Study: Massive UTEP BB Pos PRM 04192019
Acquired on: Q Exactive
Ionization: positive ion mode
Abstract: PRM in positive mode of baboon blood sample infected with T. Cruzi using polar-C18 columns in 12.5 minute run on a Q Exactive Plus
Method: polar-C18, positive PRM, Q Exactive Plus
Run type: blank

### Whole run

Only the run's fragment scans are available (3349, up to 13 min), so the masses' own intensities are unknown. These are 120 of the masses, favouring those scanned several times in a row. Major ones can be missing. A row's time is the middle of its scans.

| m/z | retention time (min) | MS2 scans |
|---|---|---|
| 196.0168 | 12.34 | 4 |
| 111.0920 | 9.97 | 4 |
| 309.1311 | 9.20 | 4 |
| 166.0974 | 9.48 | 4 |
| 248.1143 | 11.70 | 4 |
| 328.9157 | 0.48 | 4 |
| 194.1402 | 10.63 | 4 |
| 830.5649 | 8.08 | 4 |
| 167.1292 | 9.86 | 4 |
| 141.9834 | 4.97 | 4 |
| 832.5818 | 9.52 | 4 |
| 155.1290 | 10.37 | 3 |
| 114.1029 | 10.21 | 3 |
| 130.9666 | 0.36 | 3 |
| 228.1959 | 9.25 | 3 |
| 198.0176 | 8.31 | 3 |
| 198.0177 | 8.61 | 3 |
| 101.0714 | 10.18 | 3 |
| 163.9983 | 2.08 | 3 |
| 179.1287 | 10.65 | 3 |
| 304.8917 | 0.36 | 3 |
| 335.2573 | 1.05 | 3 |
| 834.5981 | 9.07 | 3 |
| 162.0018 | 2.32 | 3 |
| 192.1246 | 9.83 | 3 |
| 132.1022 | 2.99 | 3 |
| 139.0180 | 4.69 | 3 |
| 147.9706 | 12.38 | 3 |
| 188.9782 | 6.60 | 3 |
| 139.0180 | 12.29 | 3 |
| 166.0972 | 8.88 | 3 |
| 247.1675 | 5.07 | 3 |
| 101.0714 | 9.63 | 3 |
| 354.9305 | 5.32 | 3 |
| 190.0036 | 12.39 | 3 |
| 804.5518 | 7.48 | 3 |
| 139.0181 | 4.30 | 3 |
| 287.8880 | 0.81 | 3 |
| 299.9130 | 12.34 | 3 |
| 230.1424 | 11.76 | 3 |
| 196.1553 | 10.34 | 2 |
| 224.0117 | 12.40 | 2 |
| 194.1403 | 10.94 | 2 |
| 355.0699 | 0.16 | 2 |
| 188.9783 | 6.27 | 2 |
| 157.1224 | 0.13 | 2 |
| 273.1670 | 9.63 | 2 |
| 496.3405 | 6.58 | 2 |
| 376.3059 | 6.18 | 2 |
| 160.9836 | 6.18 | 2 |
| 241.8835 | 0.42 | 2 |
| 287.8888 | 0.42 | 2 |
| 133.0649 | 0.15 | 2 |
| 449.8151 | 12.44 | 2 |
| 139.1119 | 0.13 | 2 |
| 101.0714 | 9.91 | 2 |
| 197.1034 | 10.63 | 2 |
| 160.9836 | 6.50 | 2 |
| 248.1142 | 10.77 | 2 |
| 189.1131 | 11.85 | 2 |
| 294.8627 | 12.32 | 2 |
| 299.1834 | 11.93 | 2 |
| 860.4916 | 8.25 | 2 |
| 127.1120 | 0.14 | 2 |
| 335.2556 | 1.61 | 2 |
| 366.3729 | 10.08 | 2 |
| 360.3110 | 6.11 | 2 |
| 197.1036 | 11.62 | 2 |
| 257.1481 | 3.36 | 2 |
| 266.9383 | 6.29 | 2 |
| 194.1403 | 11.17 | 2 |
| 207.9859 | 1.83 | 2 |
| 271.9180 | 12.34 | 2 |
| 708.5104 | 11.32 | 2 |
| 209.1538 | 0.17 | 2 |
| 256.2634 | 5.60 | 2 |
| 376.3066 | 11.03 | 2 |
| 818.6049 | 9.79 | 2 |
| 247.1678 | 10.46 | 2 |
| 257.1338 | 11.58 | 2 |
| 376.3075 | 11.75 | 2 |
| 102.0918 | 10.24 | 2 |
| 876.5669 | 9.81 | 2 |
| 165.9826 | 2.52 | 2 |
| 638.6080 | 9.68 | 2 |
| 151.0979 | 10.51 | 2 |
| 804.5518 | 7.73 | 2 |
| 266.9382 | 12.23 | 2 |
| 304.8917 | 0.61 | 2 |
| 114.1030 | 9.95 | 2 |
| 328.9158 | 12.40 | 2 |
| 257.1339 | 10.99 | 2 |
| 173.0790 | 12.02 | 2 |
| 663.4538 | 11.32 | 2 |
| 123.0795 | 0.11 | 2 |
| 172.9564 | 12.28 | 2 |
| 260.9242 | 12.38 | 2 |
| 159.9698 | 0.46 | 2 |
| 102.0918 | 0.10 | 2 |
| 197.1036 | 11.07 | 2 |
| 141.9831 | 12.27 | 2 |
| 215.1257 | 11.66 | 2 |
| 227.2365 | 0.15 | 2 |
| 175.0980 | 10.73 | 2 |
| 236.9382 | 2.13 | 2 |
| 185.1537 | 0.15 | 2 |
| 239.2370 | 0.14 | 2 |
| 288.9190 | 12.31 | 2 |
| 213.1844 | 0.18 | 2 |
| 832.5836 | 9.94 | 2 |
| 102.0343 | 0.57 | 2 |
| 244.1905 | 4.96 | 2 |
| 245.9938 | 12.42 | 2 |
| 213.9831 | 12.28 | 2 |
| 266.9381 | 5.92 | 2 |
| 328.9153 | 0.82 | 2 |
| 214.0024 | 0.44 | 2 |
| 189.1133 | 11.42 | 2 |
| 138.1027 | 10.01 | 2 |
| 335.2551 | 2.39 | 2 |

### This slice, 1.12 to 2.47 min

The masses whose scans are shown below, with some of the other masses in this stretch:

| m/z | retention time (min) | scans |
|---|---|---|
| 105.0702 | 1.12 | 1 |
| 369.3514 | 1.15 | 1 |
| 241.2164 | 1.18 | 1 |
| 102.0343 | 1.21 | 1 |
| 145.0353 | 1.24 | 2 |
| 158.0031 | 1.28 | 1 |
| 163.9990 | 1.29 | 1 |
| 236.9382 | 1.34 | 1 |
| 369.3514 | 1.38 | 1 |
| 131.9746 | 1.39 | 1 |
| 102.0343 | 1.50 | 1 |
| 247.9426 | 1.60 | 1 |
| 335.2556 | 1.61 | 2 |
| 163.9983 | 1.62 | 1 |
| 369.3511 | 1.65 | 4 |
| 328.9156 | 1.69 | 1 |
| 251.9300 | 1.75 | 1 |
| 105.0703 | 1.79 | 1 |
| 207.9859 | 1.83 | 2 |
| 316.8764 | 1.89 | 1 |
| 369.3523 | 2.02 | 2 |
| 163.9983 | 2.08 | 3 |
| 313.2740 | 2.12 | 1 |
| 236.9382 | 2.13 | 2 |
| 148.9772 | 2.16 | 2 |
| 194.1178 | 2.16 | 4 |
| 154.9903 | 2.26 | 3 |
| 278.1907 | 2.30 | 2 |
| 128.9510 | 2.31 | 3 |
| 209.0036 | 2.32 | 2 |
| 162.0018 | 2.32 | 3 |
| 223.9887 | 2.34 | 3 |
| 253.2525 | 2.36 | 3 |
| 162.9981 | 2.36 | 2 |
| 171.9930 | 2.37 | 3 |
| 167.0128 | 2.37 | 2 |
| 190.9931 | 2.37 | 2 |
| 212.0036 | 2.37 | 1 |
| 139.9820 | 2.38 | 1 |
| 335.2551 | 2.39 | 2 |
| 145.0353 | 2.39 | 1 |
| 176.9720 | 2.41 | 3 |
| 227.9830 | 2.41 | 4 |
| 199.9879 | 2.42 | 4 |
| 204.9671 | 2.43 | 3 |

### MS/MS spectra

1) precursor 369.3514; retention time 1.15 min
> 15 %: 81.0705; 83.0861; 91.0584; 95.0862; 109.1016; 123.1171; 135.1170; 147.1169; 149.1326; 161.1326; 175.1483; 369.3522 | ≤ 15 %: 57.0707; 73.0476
Ion formula C27H45+; adduct and structure open. (p = 1.00). Class: Steroids and steroid derivatives.
Structure candidates, most likely first:
  Cholestan-3-One, CC(C)CCCC(C)C1CCC2C3CCC4CC(=O)CCC4(C)C3CCC12C as [M+H-H2O]+ (0.18)
  5-beta-cholestan-3-beta,6-beta-diol, CC(C)CCCC(C)C1CCC2C3CC(O)C4CC(O)CCC4(C)C3CCC12C as [M+H-2H2O]+ (0.07)
  5beta-cholestane-3alpha,7alpha-diol, CC(C)CCCC(C)C1CCC2C3C(O)CC4CC(O)CCC4(C)C3CCC12C as [M+H-2H2O]+ (0.06)
  5alpha-Hydroxycholesterol, CC(C)CCCC(C)C1CCC2C3CCC4(O)CC(O)CCC4(C)C3CCC12C as [M+H-2H2O]+ (0.06)
  CC(C)CCCC(C)C1CCC2C3CCC4CC(O)CC(O)C4(C)C3CCC12C as [M+H-2H2O]+ (0.05)
  other (0.58)
Peak formulas, by exact mass:
  57.0707: C4H9+
  81.0705: C6H9+
  83.0861: C6H11+
  95.0862: C7H11+
  109.1016: C8H13+
  123.1171: C9H15+
  135.1170: C10H15+
  147.1169: C11H15+
  149.1326: C11H17+
  161.1326: C12H17+
  175.1483: C13H19+
  369.3522: precursor

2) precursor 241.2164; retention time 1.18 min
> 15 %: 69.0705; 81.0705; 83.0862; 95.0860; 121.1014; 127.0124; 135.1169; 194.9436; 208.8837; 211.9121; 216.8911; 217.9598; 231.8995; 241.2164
Ion formula C15H29O2+; adduct and structure open. Some main peaks are unassigned, so the spectrum may be mixed.

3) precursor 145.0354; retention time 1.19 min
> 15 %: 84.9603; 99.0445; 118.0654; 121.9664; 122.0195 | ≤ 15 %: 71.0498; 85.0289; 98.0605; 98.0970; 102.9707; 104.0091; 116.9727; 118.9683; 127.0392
No confident formula. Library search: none.

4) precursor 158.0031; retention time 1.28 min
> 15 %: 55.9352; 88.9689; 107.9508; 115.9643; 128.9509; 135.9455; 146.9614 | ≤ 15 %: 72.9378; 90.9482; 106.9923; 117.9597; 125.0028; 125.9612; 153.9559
Likely inorganic or metal-containing ion. (p = 0.80)

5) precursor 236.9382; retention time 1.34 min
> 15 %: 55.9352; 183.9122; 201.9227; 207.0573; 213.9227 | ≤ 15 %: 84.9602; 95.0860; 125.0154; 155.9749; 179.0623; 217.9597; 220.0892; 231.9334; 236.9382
Likely iron adduct ion: FeC4H7NO5S+. A better scan would help confirm this. (p = 0.78)

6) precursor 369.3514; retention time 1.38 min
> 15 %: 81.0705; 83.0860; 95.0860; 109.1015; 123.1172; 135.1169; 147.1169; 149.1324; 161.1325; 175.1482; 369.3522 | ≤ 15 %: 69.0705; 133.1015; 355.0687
Ion formula C27H45+; adduct and structure open. (p = 1.00). Class: Steroids and steroid derivatives.
Peak formulas, by exact mass:
  69.0705: C5H9+
  81.0705: C6H9+
  83.0860: C6H11+
  95.0860: C7H11+
  109.1015: C8H13+
  123.1172: C9H15+
  133.1015: C10H13+
  135.1169: C10H15+
  147.1169: C11H15+
  149.1324: C11H17+
  161.1325: C12H17+
  175.1482: C13H19+
  369.3522: precursor

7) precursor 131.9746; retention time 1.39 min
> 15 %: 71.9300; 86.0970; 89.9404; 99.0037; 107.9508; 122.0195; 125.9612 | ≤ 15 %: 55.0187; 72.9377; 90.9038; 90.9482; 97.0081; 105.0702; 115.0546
Likely inorganic or metal-containing ion. (p = 0.80)

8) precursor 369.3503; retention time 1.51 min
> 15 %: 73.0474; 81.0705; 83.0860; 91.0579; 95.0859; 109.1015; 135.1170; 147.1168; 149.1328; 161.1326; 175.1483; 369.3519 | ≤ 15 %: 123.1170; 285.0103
Ion formula C27H45+; adduct and structure open. (p = 1.00). Class: Steroids and steroid derivatives.
Structure candidates, most likely first:
  Cholestan-3-One, CC(C)CCCC(C)C1CCC2C3CCC4CC(=O)CCC4(C)C3CCC12C as [M+H-H2O]+ (0.18)
  5-beta-cholestan-3-beta,6-beta-diol, CC(C)CCCC(C)C1CCC2C3CC(O)C4CC(O)CCC4(C)C3CCC12C as [M+H-2H2O]+ (0.07)
  5beta-cholestane-3alpha,7alpha-diol, CC(C)CCCC(C)C1CCC2C3C(O)CC4CC(O)CCC4(C)C3CCC12C as [M+H-2H2O]+ (0.06)
  5alpha-Hydroxycholesterol, CC(C)CCCC(C)C1CCC2C3CCC4(O)CC(O)CCC4(C)C3CCC12C as [M+H-2H2O]+ (0.06)
  CC(C)CCCC(C)C1CCC2C3CCC4CC(O)CC(O)C4(C)C3CCC12C as [M+H-2H2O]+ (0.05)
  other (0.58)
Peak formulas, by exact mass:
  81.0705: C6H9+
  83.0860: C6H11+
  95.0859: C7H11+
  109.1015: C8H13+
  123.1170: C9H15+
  135.1170: C10H15+
  147.1168: C11H15+
  149.1328: C11H17+
  161.1326: C12H17+
  175.1483: C13H19+
  369.3519: precursor

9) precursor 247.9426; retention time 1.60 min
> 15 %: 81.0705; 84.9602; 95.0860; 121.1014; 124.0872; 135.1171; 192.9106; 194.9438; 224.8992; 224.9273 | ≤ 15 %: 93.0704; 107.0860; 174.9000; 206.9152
Likely inorganic or metal-containing ion. (p = 0.80)

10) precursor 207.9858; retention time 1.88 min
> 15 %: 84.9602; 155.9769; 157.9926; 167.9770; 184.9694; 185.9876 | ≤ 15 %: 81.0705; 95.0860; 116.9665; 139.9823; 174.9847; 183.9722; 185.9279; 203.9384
No confident formula. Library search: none.

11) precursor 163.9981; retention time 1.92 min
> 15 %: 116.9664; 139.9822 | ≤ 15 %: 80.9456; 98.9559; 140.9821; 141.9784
Likely inorganic or metal-containing ion. (p = 0.80)

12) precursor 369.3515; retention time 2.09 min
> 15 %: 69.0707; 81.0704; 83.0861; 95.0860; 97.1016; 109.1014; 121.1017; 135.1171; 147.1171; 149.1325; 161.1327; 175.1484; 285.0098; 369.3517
Tentatively 5-beta-cholestan-3-beta,6-beta-diol, CC(C)CCCC(C)C1CCC2C3CC(O)C4CC(O)CCC4(C)C3CCC12C or a related isomer (C27H48O2, [M+H-2H2O]+). (p = 0.66). Class: Steroids and steroid derivatives.
Peak formulas, by exact mass:
  69.0707: C5H9+
  81.0704: C6H9+
  83.0861: C6H11+
  95.0860: C7H11+
  97.1016: C7H13+
  109.1014: C8H13+
  121.1017: C9H13+
  135.1171: C10H15+
  147.1171: C11H15+
  149.1325: C11H17+
  161.1327: C12H17+
  175.1484: C13H19+
  369.3517: precursor

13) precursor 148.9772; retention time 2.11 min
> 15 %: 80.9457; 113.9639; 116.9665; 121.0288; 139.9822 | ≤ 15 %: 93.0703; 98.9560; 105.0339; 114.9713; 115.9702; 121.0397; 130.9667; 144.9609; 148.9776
Likely inorganic or metal-containing ion. (p = 0.80)

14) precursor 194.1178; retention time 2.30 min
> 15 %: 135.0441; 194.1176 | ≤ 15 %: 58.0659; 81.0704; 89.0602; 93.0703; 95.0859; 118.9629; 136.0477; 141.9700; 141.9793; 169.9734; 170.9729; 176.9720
Ion C11H16NO2+, likely [M+H]+ of C11H15NO2; structure open. (p = 0.82).
Peak formulas, by exact mass:
  58.0659: C3H8N+
  81.0704: C6H9+
  93.0703: C7H9+
  95.0859: C7H11+ loss of C4H5NO2
  135.0441: C8H7O2+ loss of C3H9N
  194.1176: precursor

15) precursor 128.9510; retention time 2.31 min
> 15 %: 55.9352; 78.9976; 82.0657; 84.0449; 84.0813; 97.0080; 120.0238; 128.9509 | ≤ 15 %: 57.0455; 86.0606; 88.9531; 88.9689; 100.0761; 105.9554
No confident formula. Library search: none.

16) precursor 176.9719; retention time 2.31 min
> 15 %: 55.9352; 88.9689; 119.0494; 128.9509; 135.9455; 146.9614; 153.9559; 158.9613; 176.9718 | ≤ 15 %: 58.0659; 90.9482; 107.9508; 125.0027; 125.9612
Likely inorganic or metal-containing ion. (p = 0.80)

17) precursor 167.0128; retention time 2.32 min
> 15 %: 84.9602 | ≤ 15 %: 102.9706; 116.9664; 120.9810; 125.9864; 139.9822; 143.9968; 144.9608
Likely inorganic or metal-containing ion. (p = 0.80)

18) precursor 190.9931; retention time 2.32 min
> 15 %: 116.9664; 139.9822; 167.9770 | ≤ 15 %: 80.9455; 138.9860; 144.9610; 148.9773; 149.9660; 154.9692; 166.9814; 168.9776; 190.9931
Likely inorganic or metal-containing ion. (p = 0.80)

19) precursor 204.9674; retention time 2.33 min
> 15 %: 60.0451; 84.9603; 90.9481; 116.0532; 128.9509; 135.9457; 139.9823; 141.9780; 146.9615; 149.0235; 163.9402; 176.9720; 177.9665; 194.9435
Likely inorganic or metal-containing ion. (p = 0.80)

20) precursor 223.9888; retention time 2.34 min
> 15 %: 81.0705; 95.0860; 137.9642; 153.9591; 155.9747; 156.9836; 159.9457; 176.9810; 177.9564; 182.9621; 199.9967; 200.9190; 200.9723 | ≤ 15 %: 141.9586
Likely inorganic or metal-containing ion. (p = 0.80)

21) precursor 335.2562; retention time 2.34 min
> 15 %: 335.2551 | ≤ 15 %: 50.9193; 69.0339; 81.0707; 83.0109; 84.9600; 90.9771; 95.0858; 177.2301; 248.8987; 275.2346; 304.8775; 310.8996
Tentative composition C19H36NaO3+. Another ion of the same compound would help confirm this.

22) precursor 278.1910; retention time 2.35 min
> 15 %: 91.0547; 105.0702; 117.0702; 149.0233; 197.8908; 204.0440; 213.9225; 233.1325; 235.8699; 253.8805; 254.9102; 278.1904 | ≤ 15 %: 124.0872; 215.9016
Ion formula C20H24N+; adduct and structure open. Some main peaks are unassigned, so the spectrum may be mixed.

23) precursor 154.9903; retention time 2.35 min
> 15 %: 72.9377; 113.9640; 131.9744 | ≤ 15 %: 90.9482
Likely inorganic or metal-containing ion. (p = 0.80)

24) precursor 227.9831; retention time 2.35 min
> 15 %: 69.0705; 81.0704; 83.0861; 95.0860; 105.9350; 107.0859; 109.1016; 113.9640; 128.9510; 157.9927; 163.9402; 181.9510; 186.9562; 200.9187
No confident formula. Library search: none.

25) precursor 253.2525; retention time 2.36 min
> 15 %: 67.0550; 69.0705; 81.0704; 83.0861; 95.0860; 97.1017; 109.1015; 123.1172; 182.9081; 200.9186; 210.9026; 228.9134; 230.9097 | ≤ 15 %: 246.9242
Ion C17H33O+, likely [M+H]+ of C17H32O; structure open. (p = 0.79).
Peak formulas, by exact mass:
  67.0550: C5H7+
  69.0705: C5H9+
  81.0704: C6H9+
  83.0861: C6H11+
  95.0860: C7H11+
  97.1017: C7H13+
  109.1015: C8H13+
  123.1172: C9H15+

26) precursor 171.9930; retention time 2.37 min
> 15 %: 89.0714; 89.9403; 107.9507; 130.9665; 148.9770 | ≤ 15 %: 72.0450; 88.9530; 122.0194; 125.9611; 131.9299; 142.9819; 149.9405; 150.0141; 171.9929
Likely inorganic or metal-containing ion. (p = 0.80)

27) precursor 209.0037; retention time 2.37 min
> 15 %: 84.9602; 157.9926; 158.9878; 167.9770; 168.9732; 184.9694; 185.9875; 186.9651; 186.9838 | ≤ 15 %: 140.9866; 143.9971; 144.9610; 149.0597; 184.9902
Likely inorganic or metal-containing ion. (p = 0.80)

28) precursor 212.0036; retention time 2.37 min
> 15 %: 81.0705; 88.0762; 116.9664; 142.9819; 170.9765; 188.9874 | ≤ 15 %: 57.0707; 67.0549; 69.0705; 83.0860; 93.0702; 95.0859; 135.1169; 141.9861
No confident formula. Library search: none.

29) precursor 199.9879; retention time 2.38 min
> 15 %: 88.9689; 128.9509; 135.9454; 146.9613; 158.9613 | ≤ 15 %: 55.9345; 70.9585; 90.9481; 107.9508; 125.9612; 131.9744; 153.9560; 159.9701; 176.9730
Likely inorganic or metal-containing ion. (p = 0.80)

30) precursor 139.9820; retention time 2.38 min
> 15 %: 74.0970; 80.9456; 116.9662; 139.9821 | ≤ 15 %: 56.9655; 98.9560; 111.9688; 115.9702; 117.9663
Likely inorganic or metal-containing ion. A better scan would help confirm this. (p = 0.78)

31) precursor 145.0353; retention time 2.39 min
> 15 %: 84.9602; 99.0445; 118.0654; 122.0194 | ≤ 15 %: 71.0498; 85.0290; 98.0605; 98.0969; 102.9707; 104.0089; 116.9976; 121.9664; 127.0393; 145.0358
No confident formula. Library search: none.

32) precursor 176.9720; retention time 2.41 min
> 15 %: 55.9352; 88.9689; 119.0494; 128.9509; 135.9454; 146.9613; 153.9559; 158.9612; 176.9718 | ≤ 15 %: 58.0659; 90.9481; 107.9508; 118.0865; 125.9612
Likely inorganic or metal-containing ion. (p = 0.80)

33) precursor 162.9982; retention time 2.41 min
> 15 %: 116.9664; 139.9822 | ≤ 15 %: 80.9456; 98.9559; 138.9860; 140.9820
Likely inorganic or metal-containing ion. (p = 0.80)

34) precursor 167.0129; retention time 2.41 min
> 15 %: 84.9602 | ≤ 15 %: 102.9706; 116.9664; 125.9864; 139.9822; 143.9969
Likely inorganic or metal-containing ion. (p = 0.80)

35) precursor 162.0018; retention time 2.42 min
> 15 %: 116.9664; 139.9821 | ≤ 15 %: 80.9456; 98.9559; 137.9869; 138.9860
Likely inorganic or metal-containing ion. (p = 0.80)

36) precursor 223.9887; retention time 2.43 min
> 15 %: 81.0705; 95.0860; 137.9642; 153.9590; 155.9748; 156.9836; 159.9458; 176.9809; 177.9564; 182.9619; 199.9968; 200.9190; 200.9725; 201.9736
Likely inorganic or metal-containing ion. (p = 0.80)

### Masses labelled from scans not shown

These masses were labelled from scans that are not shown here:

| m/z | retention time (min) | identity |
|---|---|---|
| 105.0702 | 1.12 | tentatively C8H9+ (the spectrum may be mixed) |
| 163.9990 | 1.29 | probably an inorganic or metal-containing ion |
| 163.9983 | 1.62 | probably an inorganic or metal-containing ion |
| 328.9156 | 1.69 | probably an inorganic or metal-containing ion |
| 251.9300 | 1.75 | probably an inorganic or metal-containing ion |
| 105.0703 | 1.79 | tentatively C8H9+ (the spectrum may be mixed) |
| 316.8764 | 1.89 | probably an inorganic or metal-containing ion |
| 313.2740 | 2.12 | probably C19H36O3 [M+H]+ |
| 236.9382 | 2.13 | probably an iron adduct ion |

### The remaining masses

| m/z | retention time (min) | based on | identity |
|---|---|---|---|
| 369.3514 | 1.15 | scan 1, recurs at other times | C27H45+ (perhaps background, or a peak's tail) |
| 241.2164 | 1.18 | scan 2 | probably C15H29O2+ (the spectrum may be mixed) |
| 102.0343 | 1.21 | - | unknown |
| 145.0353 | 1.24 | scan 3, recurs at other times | unknown (perhaps background, or a peak's tail) |
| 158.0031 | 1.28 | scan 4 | probably an inorganic or metal-containing ion |
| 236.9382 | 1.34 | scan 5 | probably an iron adduct ion |
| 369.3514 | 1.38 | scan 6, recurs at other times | C27H45+ (perhaps background, or a peak's tail) |
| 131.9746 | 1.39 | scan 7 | probably an inorganic or metal-containing ion |
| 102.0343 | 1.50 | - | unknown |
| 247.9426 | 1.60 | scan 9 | probably an inorganic or metal-containing ion |
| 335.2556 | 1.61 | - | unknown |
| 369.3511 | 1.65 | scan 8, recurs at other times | C27H45+ (perhaps background, or a peak's tail) |
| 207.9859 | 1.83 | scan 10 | unknown |
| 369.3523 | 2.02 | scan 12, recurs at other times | tentatively 5-beta-cholestan-3-beta,6-beta-diol or an isomer, C27H48O2 [M+H-2H2O]+ (perhaps background, or a peak's tail) |
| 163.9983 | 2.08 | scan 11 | probably an inorganic or metal-containing ion |
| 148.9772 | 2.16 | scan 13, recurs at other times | probably an inorganic or metal-containing ion (perhaps background, or a peak's tail) |
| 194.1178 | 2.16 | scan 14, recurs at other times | probably C11H15NO2 [M+H]+ (perhaps background, or a peak's tail) |
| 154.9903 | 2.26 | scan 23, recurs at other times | probably an inorganic or metal-containing ion (perhaps background, or a peak's tail) |
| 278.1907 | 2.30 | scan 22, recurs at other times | probably C20H24N+ (the spectrum may be mixed) (perhaps background, or a peak's tail) |
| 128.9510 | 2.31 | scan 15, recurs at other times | unknown (perhaps background, or a peak's tail) |
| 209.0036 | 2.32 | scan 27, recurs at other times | probably an inorganic or metal-containing ion (perhaps background, or a peak's tail) |
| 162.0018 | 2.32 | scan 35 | probably an inorganic or metal-containing ion |
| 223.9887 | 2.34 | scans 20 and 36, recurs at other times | probably an inorganic or metal-containing ion (perhaps background, or a peak's tail) |
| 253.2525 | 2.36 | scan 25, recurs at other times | probably C17H32O [M+H]+ (perhaps background, or a peak's tail) |
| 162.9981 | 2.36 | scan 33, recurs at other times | probably an inorganic or metal-containing ion (perhaps background, or a peak's tail) |
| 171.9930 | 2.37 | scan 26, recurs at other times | probably an inorganic or metal-containing ion (perhaps background, or a peak's tail) |
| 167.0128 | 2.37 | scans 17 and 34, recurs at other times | probably an inorganic or metal-containing ion (perhaps background, or a peak's tail) |
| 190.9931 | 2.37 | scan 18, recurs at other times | probably an inorganic or metal-containing ion (perhaps background, or a peak's tail) |
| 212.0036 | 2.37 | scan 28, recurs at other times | unknown (perhaps background, or a peak's tail) |
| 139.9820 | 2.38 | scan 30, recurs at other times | probably an inorganic or metal-containing ion (perhaps background, or a peak's tail) |
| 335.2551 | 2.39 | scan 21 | tentatively C19H36NaO3+ |
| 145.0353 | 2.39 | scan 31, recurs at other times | unknown (perhaps background, or a peak's tail) |
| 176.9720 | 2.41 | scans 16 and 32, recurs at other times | probably an inorganic or metal-containing ion (perhaps background, or a peak's tail) |
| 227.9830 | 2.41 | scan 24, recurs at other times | unknown (perhaps background, or a peak's tail) |
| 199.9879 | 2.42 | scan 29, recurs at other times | probably an inorganic or metal-containing ion (perhaps background, or a peak's tail) |
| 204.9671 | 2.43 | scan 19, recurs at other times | probably an inorganic or metal-containing ion (perhaps background, or a peak's tail) |